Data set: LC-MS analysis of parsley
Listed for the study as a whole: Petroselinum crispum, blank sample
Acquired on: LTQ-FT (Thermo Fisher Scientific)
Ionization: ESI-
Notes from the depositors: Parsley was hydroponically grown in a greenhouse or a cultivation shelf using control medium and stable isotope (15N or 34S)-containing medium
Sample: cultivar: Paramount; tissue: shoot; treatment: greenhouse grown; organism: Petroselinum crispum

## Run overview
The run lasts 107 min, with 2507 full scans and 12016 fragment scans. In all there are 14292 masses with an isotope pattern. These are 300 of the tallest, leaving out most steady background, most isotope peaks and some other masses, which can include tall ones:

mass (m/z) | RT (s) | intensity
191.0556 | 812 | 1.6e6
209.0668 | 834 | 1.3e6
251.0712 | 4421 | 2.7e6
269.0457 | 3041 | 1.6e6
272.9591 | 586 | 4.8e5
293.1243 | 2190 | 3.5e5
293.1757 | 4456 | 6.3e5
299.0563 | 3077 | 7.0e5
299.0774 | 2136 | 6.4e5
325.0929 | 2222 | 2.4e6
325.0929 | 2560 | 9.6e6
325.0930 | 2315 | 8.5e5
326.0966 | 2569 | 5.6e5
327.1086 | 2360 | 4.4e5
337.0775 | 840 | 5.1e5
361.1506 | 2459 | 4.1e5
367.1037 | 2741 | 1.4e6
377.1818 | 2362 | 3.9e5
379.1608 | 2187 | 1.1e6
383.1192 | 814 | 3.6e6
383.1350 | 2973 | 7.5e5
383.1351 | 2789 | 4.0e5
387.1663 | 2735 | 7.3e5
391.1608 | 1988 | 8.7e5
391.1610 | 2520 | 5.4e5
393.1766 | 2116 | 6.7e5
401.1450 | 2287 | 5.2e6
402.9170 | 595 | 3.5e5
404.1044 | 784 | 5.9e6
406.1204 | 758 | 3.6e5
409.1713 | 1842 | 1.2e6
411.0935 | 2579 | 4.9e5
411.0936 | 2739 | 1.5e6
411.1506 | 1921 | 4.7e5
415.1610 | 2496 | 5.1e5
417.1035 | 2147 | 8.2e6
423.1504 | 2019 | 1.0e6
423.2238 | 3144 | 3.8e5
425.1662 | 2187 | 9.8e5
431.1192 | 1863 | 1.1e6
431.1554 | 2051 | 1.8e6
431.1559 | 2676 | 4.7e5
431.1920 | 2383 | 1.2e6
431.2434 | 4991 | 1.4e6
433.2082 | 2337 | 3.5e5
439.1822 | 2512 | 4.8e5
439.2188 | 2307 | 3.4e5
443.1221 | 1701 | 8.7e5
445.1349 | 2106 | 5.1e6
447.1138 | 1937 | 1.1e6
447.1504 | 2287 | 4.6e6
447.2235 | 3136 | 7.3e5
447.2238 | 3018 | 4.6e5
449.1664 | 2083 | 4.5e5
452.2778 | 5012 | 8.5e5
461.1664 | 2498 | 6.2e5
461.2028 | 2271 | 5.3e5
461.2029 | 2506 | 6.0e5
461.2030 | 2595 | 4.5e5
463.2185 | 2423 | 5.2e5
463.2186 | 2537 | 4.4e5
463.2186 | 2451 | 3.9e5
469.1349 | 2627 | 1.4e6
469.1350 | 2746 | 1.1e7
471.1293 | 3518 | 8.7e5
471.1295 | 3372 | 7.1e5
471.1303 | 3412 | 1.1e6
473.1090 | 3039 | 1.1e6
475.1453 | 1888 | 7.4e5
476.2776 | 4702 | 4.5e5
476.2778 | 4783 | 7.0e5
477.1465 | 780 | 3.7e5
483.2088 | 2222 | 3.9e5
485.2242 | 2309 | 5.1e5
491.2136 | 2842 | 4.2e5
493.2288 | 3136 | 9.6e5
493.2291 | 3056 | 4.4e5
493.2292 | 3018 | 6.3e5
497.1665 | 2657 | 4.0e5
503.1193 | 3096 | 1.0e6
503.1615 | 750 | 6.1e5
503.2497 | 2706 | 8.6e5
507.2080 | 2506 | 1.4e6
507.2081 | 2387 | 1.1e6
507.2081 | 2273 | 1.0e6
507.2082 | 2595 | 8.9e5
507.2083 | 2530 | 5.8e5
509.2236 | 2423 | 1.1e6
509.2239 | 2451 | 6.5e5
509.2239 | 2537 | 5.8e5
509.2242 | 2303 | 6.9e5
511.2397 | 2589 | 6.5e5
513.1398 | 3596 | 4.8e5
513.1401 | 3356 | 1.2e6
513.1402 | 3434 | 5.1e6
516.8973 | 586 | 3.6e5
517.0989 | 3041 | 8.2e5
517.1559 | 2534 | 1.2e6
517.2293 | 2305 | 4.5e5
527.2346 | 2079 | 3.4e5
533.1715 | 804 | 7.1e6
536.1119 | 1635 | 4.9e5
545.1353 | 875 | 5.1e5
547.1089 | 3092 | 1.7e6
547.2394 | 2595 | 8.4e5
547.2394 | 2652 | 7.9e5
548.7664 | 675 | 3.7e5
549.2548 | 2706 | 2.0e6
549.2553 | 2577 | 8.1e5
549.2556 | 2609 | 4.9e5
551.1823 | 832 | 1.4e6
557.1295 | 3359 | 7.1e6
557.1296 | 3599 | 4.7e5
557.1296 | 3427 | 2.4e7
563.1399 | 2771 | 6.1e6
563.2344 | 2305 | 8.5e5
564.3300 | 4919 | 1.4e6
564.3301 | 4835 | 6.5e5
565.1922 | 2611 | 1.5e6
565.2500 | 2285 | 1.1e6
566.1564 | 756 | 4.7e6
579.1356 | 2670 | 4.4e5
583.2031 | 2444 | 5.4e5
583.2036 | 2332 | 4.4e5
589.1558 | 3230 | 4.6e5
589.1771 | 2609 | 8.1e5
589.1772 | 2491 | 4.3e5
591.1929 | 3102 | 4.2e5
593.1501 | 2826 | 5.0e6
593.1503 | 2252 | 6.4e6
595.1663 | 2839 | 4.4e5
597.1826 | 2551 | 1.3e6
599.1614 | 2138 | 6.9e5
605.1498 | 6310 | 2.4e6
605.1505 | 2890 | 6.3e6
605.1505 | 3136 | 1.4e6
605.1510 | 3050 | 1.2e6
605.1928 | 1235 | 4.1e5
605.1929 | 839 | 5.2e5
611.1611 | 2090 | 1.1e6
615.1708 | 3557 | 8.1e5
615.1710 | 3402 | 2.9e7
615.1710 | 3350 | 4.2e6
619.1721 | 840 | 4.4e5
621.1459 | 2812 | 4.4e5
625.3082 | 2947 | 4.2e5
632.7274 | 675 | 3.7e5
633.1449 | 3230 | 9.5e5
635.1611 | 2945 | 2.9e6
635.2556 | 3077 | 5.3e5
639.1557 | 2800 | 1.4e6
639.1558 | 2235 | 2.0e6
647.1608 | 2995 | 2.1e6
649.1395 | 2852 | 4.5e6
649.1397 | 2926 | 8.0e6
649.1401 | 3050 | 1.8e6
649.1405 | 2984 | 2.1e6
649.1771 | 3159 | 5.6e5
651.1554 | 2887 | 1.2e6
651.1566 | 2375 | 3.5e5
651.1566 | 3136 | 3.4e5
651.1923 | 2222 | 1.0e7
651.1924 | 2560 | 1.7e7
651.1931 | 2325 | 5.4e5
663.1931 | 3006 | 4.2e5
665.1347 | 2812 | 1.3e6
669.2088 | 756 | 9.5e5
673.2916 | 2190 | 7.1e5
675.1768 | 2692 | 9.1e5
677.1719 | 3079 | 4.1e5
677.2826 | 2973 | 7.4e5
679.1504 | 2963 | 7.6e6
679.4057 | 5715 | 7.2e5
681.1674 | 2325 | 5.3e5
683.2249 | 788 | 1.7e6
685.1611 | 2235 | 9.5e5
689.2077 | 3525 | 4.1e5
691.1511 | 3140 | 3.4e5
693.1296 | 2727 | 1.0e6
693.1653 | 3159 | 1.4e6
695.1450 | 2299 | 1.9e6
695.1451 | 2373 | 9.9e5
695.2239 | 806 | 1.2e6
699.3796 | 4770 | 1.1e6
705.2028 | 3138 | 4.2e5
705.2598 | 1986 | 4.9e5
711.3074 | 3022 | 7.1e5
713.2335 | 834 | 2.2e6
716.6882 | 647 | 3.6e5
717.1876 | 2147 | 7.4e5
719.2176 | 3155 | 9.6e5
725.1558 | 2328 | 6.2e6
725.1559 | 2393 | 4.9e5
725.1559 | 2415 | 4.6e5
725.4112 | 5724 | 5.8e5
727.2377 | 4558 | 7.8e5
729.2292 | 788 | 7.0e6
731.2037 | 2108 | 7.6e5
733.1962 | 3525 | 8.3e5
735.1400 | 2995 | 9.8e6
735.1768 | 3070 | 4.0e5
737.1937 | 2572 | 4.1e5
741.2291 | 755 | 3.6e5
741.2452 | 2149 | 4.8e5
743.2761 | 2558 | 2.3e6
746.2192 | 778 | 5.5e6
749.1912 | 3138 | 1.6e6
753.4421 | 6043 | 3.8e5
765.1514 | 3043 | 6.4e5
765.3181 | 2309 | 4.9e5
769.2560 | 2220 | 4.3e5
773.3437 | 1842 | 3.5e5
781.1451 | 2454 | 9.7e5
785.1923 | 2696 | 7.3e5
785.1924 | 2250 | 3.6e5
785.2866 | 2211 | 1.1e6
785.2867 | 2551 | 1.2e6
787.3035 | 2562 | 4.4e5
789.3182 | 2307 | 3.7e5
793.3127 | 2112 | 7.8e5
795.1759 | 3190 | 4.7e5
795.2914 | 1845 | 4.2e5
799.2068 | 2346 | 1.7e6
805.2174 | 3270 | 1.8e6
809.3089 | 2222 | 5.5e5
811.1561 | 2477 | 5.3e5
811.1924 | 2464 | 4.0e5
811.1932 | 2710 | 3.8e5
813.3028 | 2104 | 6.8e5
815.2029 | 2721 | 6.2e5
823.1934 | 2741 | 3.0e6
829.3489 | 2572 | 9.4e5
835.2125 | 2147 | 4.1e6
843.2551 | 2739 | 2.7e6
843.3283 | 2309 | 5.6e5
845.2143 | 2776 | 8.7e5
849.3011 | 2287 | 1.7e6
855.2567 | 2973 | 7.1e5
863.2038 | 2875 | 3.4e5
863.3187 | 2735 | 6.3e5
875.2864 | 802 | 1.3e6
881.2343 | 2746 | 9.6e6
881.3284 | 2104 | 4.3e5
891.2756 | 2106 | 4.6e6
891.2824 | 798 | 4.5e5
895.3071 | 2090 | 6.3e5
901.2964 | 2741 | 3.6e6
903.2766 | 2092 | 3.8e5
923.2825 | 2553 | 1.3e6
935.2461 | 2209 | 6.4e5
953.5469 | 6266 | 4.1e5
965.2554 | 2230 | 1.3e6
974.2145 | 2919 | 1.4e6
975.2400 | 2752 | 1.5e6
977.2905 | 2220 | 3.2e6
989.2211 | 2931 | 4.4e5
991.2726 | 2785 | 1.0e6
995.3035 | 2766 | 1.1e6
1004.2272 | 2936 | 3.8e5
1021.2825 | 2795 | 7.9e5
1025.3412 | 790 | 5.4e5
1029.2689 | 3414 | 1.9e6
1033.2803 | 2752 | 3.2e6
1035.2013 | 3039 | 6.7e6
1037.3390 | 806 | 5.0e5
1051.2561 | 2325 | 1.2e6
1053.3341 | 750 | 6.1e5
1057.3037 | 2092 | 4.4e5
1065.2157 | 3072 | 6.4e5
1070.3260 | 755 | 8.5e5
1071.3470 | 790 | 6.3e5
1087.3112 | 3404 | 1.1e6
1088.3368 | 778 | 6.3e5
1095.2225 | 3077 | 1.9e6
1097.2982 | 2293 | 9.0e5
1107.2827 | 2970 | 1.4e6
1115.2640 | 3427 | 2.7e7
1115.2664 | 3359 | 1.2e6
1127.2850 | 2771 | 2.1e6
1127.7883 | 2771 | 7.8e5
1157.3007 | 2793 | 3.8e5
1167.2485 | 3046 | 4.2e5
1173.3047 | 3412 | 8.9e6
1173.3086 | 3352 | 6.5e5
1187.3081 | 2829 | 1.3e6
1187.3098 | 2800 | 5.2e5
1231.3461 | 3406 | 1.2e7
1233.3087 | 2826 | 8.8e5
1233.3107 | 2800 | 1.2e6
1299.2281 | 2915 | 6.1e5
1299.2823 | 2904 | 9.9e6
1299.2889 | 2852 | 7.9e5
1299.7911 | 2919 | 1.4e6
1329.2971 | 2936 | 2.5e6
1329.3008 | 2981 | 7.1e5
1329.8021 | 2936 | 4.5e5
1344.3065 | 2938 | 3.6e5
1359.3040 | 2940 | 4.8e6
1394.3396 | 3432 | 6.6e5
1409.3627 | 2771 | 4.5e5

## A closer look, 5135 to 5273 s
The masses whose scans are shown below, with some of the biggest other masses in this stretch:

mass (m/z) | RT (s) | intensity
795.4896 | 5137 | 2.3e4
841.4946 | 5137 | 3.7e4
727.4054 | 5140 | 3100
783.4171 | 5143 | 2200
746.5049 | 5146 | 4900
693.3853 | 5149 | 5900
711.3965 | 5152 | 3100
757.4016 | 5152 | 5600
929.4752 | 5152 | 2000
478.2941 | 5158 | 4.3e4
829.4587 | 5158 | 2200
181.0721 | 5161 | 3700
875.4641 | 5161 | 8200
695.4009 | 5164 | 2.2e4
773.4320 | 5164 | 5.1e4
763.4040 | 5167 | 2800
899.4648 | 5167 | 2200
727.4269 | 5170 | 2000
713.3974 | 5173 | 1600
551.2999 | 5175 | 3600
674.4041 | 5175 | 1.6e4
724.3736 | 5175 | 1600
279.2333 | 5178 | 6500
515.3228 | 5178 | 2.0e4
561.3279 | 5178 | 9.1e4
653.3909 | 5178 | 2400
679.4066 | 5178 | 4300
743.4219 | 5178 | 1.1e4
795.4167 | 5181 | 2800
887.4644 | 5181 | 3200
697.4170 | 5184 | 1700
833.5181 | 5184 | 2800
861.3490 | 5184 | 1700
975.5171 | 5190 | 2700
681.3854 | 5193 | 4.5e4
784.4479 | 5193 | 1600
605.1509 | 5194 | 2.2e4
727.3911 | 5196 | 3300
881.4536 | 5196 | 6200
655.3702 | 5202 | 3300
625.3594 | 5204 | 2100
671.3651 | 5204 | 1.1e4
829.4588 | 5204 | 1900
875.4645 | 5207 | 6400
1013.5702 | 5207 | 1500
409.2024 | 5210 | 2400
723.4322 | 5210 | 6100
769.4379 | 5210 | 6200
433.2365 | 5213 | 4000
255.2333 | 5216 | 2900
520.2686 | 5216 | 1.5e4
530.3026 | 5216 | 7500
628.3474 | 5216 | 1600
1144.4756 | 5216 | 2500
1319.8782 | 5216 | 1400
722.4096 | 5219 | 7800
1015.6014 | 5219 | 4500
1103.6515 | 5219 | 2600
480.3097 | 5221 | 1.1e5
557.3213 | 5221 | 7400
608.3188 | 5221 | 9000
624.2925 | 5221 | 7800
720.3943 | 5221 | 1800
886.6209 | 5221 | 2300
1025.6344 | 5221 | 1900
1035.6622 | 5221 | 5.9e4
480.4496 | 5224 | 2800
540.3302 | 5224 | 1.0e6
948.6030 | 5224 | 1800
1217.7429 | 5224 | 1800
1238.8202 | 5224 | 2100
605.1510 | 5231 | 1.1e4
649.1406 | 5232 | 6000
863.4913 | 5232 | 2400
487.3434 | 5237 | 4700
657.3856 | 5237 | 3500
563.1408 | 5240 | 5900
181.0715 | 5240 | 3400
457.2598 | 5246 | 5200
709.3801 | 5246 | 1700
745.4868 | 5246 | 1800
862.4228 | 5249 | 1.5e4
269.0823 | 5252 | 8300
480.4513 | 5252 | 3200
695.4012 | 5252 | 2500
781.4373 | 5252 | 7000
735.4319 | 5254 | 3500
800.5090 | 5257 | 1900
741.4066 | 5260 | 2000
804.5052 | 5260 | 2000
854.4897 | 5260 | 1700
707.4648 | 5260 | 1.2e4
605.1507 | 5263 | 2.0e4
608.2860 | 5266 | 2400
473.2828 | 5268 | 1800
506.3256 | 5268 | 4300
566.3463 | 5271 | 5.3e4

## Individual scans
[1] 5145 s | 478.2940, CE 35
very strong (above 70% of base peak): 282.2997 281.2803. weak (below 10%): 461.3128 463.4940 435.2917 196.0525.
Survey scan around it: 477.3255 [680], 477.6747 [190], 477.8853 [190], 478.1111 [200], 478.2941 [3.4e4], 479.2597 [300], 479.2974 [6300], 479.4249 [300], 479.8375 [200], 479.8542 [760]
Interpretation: Tentative composition C23H45NO7P-. This scan alone may not settle the call.

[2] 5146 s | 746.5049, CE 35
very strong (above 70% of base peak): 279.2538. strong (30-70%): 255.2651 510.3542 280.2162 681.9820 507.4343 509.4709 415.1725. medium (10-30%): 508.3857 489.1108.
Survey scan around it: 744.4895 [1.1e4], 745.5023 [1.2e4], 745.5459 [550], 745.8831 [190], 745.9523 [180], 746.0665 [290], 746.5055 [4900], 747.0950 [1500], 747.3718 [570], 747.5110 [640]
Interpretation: Tentative composition C40H74O10P-. What was isolated is the M+1 isotope of that ion.

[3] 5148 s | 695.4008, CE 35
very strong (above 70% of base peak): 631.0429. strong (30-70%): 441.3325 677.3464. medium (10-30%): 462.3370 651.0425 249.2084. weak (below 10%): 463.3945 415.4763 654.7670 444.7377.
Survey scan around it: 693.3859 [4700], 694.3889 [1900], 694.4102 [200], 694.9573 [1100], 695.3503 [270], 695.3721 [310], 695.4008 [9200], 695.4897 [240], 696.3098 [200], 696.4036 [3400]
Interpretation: Tentative composition C37H59O12-. Some main peaks are unassigned, so the spectrum may be mixed.

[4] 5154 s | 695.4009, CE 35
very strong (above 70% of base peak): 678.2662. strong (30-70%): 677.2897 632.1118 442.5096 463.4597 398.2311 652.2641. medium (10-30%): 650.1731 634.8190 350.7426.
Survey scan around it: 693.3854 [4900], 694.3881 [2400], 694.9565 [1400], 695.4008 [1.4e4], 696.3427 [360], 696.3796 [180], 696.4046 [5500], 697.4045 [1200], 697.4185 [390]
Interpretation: Tentative composition C37H59O12-. Some main peaks are unassigned, so the spectrum may be mixed.

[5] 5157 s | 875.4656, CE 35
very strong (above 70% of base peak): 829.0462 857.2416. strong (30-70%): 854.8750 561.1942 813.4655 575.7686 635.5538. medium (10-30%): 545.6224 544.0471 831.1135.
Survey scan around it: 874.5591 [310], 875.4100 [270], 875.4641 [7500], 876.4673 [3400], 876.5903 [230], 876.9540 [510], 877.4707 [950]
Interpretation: Tentative composition C43H71O18-. This scan alone may not settle the call. Some main peaks are unassigned, so the spectrum may be mixed.

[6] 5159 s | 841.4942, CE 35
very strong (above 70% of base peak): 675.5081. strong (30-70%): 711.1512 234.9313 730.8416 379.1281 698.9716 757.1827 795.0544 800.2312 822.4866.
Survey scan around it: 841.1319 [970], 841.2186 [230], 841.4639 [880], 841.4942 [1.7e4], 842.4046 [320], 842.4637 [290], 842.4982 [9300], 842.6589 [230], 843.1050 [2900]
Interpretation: Tentative composition C44H73O15-. Another ion of the same compound would help confirm this. Some main peaks are unassigned, so the spectrum may be mixed.

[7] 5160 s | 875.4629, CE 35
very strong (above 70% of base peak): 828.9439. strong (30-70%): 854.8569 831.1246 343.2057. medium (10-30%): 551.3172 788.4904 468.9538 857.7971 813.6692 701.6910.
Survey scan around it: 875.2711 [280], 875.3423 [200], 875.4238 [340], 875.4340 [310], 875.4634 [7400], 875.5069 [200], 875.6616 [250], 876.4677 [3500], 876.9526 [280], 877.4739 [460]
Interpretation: Tentative composition C43H71O18-. This scan alone may not settle the call. Some main peaks are unassigned, so the spectrum may be mixed.

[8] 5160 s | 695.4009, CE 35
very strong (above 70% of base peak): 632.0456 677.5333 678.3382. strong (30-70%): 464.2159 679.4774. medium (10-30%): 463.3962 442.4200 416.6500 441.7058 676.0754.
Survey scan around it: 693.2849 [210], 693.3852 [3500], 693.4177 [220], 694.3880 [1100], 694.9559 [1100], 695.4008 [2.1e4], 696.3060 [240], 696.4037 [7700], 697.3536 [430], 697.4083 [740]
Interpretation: Tentative composition C37H59O12-. Some main peaks are unassigned, so the spectrum may be mixed.

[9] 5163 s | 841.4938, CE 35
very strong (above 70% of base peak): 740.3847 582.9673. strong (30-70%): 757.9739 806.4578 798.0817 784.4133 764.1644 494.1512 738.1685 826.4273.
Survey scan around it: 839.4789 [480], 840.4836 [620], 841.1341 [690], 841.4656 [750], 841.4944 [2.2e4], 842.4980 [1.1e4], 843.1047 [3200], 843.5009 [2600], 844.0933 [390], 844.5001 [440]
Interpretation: Neutral losses: H2O + NH3 to 806.4578.

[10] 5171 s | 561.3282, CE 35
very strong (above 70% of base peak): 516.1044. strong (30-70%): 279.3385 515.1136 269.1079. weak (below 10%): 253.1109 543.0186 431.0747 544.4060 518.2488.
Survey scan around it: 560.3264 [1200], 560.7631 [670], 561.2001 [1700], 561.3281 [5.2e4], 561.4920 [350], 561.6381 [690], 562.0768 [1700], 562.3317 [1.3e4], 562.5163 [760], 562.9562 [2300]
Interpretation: Tentative composition C28H49O11-. Another ion of the same compound would help confirm this. Some main peaks are unassigned, so the spectrum may be mixed.

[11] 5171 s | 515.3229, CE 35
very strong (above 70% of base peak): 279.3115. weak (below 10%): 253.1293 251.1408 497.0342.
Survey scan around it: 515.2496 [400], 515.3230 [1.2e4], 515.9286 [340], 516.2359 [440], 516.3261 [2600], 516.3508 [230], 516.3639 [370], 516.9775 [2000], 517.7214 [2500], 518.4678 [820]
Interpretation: Comes out with scan 10, and together they fit one molecule, C27H48O9, as [M+HCOO]- there and [M-H]- here. The ion is then C27H47O9-.

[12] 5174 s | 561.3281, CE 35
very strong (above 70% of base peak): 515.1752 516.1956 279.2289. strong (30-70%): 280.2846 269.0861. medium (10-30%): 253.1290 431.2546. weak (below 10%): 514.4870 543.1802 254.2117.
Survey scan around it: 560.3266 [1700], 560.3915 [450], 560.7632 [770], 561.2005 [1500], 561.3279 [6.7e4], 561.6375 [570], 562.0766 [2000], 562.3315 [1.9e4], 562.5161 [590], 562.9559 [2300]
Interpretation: Tentative composition C28H49O11-. Another ion of the same compound would help confirm this. Some main peaks are unassigned, so the spectrum may be mixed.

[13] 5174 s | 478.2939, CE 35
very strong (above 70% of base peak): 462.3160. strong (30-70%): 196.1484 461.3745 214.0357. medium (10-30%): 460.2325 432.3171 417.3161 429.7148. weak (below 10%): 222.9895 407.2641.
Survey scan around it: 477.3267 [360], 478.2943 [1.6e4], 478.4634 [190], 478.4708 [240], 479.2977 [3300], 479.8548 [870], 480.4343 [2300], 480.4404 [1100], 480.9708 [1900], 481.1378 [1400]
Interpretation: Tentative composition C23H45NO7P-. This scan alone may not settle the call. Some main peaks are unassigned, so the spectrum may be mixed.

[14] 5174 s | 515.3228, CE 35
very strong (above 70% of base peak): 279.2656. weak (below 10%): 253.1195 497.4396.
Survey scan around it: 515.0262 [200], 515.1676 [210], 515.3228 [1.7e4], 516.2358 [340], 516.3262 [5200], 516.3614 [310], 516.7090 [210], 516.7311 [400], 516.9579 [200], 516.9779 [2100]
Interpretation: Comes out with scan 10, and together they fit one molecule, C27H48O9, as [M+HCOO]- there and [M-H]- here. So this ion is probably C27H47O9-.

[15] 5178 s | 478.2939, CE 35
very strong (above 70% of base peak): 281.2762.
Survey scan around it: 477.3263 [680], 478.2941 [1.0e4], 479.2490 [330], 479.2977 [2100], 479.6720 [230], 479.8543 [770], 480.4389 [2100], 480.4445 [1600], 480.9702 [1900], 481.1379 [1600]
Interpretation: Tentative composition C23H45NO7P-. This scan alone may not settle the call.

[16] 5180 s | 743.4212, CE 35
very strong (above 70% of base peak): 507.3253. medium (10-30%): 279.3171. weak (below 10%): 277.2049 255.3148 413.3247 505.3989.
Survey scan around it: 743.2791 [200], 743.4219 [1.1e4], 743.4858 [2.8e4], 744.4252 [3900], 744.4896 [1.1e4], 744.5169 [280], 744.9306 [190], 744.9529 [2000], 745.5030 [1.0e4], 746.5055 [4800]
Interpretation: Formula candidates: C32H64N4O13P-, score 0.15. The spectrum may be mixed.

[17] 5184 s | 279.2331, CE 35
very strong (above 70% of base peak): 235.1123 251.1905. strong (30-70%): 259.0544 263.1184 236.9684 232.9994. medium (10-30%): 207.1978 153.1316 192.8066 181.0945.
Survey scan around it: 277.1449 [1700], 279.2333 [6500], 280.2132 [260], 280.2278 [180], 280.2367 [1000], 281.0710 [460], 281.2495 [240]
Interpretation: Tentative composition C18H31O2-. This scan alone may not settle the call. Some main peaks are unassigned, so the spectrum may be mixed.

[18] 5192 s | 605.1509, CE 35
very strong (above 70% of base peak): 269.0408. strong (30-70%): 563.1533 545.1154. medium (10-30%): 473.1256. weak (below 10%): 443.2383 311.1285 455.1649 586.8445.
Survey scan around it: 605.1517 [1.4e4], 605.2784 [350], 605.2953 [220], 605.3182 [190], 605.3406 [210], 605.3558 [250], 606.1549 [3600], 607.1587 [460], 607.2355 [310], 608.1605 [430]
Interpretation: Tentative composition C28H29O15-.
Peaks:
  473.1256: C27H21O8-
  311.1285: C19H19O4-
Structure candidates for C28H30O15 [M-H]-, most likely first:
  0.05 CC(=O)OCC1OC(Oc2cc3c(c(O)c2C)C(=O)c2ccc(O)cc2C3=O)C(OC2OCC(O)C(O)C2O)C(O)C1O
  0.05 CC(=O)OC1C(Oc2cc(O)c3c(=O)cc(-c4ccc(O)cc4)oc3c2)OC(COC2OCC(O)(CO)C2O)C(O)C1O
  0.04 6''-Acetylapiin, CC(=O)OCC1OC(Oc2cc(O)c3c(=O)cc(-c4ccc(O)cc4)oc3c2)C(OC2OCC(O)(CO)C2O)C(O)C1O
  0.03 CC(=O)OCC1OC(Oc2cc(O)c3c(=O)cc(-c4ccc(O)cc4)oc3c2)C(OC2OCC(O)C(O)C2O)C(O)C1O (in silico)
  0.83 not listed

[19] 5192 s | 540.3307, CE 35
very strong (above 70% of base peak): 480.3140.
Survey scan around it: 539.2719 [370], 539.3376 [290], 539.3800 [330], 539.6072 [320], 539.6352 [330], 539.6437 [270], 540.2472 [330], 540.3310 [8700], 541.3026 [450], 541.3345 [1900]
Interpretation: Tentative composition C25H51NO9P-. This scan alone may not settle the call.

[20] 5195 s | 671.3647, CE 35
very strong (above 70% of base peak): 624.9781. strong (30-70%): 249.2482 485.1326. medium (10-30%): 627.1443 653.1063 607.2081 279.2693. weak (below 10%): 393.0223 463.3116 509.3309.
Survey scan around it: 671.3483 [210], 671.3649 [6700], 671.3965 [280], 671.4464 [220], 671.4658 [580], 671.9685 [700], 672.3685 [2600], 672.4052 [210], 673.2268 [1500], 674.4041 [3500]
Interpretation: Tentative composition C34H55O13-. Some main peaks are unassigned, so the spectrum may be mixed.

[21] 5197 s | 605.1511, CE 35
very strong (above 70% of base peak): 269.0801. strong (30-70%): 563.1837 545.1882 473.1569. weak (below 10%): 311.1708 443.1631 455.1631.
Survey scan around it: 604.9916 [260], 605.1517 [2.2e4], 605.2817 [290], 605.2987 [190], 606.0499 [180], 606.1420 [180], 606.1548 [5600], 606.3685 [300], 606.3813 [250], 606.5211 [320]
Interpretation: Tentative composition C28H29O15-. This scan alone may not settle the call. Some main peaks are unassigned, so the spectrum may be mixed.

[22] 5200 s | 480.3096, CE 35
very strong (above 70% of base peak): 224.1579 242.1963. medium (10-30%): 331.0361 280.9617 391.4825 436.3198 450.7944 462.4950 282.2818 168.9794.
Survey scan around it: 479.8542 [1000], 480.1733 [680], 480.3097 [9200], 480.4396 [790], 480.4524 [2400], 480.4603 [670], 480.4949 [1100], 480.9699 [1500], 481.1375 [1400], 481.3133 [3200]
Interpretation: Tentative composition C23H47NO7P-. This scan alone may not settle the call. Some main peaks are unassigned, so the spectrum may be mixed. The spectrum may be mixed.

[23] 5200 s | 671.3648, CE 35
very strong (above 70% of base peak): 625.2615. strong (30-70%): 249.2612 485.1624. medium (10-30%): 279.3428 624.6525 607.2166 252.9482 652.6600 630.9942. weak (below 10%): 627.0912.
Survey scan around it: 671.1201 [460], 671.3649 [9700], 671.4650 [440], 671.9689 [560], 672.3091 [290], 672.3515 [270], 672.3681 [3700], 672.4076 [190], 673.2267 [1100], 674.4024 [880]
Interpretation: Tentative composition C34H55O13-. Some main peaks are unassigned, so the spectrum may be mixed.

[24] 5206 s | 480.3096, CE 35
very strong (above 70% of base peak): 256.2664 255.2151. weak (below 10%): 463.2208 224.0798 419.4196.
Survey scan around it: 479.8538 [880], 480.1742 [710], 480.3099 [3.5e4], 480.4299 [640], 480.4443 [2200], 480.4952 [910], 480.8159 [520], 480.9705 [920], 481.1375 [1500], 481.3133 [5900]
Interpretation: Tentative composition C23H47NO7P-. This scan alone may not settle the call.

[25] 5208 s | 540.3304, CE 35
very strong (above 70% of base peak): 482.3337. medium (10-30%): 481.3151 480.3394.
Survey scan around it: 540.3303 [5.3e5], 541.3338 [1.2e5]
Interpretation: Tentative composition C25H51NO9P-.

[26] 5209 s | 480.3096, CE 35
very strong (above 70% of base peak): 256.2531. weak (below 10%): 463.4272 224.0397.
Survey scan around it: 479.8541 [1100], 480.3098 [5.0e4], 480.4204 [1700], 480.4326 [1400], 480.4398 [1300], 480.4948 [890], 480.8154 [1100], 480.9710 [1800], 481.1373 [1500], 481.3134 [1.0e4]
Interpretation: Tentative composition C23H47NO7P-. This scan alone may not settle the call. Some main peaks are unassigned, so the spectrum may be mixed.

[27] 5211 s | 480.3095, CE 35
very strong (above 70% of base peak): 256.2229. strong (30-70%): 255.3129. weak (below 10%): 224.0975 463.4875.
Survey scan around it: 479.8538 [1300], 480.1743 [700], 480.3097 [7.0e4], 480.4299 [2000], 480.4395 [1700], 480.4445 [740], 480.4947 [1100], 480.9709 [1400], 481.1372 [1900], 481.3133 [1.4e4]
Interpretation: Tentative composition C23H47NO7P-. This scan alone may not settle the call. Some main peaks are unassigned, so the spectrum may be mixed.

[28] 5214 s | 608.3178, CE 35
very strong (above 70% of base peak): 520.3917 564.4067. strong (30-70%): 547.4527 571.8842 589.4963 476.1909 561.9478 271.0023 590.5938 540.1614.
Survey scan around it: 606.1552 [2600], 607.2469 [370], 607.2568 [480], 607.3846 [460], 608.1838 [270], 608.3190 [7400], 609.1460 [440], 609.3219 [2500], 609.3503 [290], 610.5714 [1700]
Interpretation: Tentative composition C26H52NNaO11P-. Another ion of the same compound would help confirm this. Some main peaks are unassigned, so the spectrum may be mixed.

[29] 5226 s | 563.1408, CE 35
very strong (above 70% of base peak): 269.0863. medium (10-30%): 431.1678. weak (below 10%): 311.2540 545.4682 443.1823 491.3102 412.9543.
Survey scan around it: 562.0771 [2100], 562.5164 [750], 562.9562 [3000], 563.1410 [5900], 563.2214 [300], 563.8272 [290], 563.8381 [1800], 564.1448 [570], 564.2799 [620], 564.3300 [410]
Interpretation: The ion is C26H27O14-. This scan alone may not settle the call. The spectrum may be mixed.

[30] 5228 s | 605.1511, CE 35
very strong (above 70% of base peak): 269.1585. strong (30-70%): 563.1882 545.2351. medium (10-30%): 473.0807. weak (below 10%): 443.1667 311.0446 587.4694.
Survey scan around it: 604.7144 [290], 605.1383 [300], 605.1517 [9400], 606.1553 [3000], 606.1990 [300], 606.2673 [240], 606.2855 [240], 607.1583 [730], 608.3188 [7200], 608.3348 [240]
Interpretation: Tentative composition C28H29O15-. This scan alone may not settle the call. Some main peaks are unassigned, so the spectrum may be mixed.

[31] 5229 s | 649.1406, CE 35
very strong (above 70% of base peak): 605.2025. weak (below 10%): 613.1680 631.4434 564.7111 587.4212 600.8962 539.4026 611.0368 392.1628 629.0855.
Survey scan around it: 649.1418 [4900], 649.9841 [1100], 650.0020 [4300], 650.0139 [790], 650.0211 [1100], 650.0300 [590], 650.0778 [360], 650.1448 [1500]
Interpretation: Tentative composition C29H29O17-. Some main peaks are unassigned, so the spectrum may be mixed.

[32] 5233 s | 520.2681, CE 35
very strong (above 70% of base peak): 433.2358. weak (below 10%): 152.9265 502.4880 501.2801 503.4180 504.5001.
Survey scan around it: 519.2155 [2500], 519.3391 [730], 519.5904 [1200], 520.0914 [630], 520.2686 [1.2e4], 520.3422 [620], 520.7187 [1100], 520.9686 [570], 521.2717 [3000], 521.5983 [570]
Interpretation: Tentatively the lipid LPS 18:2 (C24H44NO9P, [M-H]-).
Peaks:
  433.2358: C21H38O7P- (C3H5NO2 lost)

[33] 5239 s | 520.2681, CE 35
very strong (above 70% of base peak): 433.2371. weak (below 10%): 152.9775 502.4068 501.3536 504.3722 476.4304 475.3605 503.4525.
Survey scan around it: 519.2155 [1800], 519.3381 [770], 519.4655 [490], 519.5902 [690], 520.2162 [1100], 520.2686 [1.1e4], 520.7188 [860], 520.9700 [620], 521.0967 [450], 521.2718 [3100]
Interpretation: Likely the lipid LPS 18:2 (C24H44NO9P, [M-H]-).
Peaks:
  433.2371: C21H38O7P- (C3H5NO2 lost)

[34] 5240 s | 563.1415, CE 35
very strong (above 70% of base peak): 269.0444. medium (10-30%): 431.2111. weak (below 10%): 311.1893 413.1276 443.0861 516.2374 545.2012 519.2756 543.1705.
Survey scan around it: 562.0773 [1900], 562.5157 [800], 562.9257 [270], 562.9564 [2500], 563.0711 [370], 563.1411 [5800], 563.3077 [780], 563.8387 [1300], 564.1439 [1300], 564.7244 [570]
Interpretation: Tentative composition C26H27O14-. This scan alone may not settle the call. The spectrum may be mixed.
Peaks:
  269.0444: C15H9O5-

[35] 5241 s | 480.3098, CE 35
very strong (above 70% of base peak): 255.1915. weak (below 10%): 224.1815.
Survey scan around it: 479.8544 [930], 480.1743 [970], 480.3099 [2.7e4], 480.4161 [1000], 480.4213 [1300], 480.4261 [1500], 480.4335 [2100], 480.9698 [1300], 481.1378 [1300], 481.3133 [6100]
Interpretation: Tentative composition C23H47NO7P-. This scan alone may not settle the call. Some main peaks are unassigned, so the spectrum may be mixed.

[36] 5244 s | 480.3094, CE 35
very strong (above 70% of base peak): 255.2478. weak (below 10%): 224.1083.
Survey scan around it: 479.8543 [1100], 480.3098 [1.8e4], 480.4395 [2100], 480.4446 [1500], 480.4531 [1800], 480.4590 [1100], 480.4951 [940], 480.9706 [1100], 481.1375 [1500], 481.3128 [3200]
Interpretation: Tentative composition C23H47NO7P-. Some main peaks are unassigned, so the spectrum may be mixed.

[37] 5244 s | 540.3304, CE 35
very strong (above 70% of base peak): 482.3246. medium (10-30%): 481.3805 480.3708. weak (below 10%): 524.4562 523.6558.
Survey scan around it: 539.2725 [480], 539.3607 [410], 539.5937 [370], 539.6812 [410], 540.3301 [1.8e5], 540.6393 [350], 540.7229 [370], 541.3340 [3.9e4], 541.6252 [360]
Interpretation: Tentative composition C25H51NO9P-.
Peaks:
  482.3246: C23H49NO7P- (C2H2O2 lost)

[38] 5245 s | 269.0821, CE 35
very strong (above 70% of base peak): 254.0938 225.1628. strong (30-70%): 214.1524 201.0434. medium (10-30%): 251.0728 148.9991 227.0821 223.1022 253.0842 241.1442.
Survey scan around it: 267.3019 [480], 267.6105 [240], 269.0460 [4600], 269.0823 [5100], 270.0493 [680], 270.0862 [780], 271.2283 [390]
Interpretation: Tentative composition C16H13O4-. This scan alone may not settle the call. Some main peaks are unassigned, so the spectrum may be mixed.

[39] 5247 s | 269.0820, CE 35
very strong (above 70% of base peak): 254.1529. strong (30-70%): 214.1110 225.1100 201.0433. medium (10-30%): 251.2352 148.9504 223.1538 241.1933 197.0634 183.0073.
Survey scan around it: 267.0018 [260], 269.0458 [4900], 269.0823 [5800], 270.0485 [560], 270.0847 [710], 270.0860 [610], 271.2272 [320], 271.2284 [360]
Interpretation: Tentative composition C16H13O4-. This scan alone may not settle the call. Some main peaks are unassigned, so the spectrum may be mixed.

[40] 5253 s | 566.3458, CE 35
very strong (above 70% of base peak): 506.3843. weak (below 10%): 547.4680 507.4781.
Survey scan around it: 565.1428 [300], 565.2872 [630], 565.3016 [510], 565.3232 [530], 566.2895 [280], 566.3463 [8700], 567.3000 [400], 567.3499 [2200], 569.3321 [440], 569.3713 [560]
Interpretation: Tentative composition C27H53NO9P-. This scan alone may not settle the call. Some main peaks are unassigned, so the spectrum may be mixed.

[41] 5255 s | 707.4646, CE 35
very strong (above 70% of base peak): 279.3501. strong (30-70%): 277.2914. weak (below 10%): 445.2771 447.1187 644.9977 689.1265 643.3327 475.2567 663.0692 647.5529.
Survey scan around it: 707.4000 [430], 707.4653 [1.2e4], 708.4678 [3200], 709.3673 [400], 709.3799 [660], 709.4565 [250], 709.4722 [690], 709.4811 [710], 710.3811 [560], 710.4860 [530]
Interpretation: Tentative composition C40H68O8P-. This scan alone may not settle the call. Some main peaks are unassigned, so the spectrum may be mixed.

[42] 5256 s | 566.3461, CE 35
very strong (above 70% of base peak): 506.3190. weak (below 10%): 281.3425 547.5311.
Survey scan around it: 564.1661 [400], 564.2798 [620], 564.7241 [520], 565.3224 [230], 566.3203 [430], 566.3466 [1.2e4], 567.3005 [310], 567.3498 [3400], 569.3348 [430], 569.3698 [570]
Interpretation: Tentative composition C27H53NO9P-. This scan alone may not settle the call. Some main peaks are unassigned, so the spectrum may be mixed.

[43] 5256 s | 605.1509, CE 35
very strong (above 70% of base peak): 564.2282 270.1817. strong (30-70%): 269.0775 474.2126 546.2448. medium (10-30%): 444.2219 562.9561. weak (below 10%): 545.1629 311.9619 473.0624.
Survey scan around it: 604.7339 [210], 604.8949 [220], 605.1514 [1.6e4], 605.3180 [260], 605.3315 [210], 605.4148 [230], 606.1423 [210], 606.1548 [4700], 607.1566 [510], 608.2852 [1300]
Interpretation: Tentative composition C28H29O15-. This scan alone may not settle the call. Some main peaks are unassigned, so the spectrum may be mixed.

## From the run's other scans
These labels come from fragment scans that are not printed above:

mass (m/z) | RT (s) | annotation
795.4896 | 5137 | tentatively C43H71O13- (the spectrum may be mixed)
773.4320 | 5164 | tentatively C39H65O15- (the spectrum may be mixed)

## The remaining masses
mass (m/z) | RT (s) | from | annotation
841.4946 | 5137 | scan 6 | tentatively C44H73O15- (the spectrum may be mixed)
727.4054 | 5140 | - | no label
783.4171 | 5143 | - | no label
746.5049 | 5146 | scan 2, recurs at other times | perhaps an isotope peak of C40H74O10P- (perhaps background, or a peak's tail)
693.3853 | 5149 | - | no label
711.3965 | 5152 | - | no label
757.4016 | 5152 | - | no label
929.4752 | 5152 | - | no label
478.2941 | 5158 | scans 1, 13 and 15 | tentatively C23H45NO7P-
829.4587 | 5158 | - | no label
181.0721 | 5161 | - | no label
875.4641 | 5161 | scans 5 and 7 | tentatively C43H71O18- (the spectrum may be mixed)
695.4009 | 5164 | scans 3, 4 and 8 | tentatively C37H59O12- (the spectrum may be mixed)
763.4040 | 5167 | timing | probably [M+Cl]- of the molecule that gives 773.4320 (tentatively C38H64O13)
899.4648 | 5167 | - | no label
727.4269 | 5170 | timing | probably [M-H]- of the molecule that gives 773.4320 (tentatively C38H64O13)
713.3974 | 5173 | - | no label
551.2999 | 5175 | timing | probably [M+Cl]- of the molecule that gives 561.3279 (tentatively C27H48O9)
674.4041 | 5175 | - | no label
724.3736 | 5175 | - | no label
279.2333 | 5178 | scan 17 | tentatively C18H31O2- (the spectrum may be mixed)
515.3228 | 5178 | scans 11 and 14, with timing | probably [M-H]- of the molecule that gives 561.3279 (tentatively C27H48O9)
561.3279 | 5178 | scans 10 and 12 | tentatively C28H49O11- (the spectrum may be mixed), which with 515.3228 and 551.2999 fits [M+HCOO]- of C27H48O9
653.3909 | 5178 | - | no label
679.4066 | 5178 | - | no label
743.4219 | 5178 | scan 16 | no label
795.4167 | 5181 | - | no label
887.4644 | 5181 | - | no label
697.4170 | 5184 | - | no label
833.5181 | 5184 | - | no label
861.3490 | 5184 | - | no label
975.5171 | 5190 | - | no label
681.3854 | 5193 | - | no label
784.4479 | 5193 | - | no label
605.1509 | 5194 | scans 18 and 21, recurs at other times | tentatively C28H29O15- (perhaps background, or a peak's tail)
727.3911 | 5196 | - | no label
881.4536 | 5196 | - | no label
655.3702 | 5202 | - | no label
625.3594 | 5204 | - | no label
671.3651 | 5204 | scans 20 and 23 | tentatively C34H55O13- (the spectrum may be mixed)
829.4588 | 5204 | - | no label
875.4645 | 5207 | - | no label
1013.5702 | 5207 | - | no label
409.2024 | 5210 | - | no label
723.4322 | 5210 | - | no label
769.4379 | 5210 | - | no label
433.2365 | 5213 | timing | probably an in-source fragment of the molecule that gives 520.2686 (likely LPS 18:2)
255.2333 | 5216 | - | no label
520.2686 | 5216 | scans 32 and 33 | likely LPS 18:2, C24H44NO9P [M-H]-
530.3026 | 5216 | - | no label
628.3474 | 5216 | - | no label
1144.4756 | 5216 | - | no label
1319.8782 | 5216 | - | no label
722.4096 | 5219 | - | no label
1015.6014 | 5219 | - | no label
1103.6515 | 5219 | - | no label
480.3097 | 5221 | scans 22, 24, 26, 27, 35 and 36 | tentatively C23H47NO7P- (the spectrum may be mixed)
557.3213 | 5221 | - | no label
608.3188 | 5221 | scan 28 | tentatively C26H52NNaO11P- (the spectrum may be mixed)
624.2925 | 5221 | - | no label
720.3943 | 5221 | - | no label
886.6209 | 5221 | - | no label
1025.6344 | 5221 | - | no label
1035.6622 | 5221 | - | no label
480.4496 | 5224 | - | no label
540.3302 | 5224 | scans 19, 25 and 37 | tentatively C25H51NO9P-
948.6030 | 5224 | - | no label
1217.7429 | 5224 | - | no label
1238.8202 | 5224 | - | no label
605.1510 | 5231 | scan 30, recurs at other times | tentatively C28H29O15- (the spectrum may be mixed) (perhaps background, or a peak's tail)
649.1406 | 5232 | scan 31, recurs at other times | tentatively C29H29O17- (the spectrum may be mixed) (perhaps background, or a peak's tail)
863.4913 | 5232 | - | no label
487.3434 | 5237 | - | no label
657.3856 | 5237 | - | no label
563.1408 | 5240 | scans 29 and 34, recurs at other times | probably C26H27O14- (the spectrum may be mixed) (perhaps background, or a peak's tail)
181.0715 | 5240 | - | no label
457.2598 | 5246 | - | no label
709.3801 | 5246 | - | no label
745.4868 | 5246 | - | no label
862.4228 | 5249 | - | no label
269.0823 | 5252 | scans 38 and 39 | tentatively C16H13O4- (the spectrum may be mixed)
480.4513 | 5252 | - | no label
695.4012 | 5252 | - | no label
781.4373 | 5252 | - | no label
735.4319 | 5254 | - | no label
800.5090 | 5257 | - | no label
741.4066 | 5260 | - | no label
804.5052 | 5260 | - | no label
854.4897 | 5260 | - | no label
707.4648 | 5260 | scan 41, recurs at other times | tentatively C40H68O8P- (the spectrum may be mixed) (perhaps background, or a peak's tail)
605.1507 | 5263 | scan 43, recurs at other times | tentatively C28H29O15- (the spectrum may be mixed) (perhaps background, or a peak's tail)
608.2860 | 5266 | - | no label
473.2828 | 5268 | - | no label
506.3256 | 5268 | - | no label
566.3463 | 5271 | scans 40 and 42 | tentatively C27H53NO9P- (the spectrum may be mixed)

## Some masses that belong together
- At 5164 s, 3 masses probably come from one molecule, C38H64O13: 773.4320 [M+HCOO]-, 727.4269 [M-H]- and 763.4040 [M+Cl]-.
- At 5178 s, 3 masses probably come from one molecule, C27H48O9: 561.3279 [M+HCOO]-, 515.3228 [M-H]- and 551.2999 [M+Cl]-.
- At 5216 s, 2 masses probably come from one molecule, likely LPS 18:2 (C24H44NO9P): 520.2686 [M-H]- and 433.2365 fragment.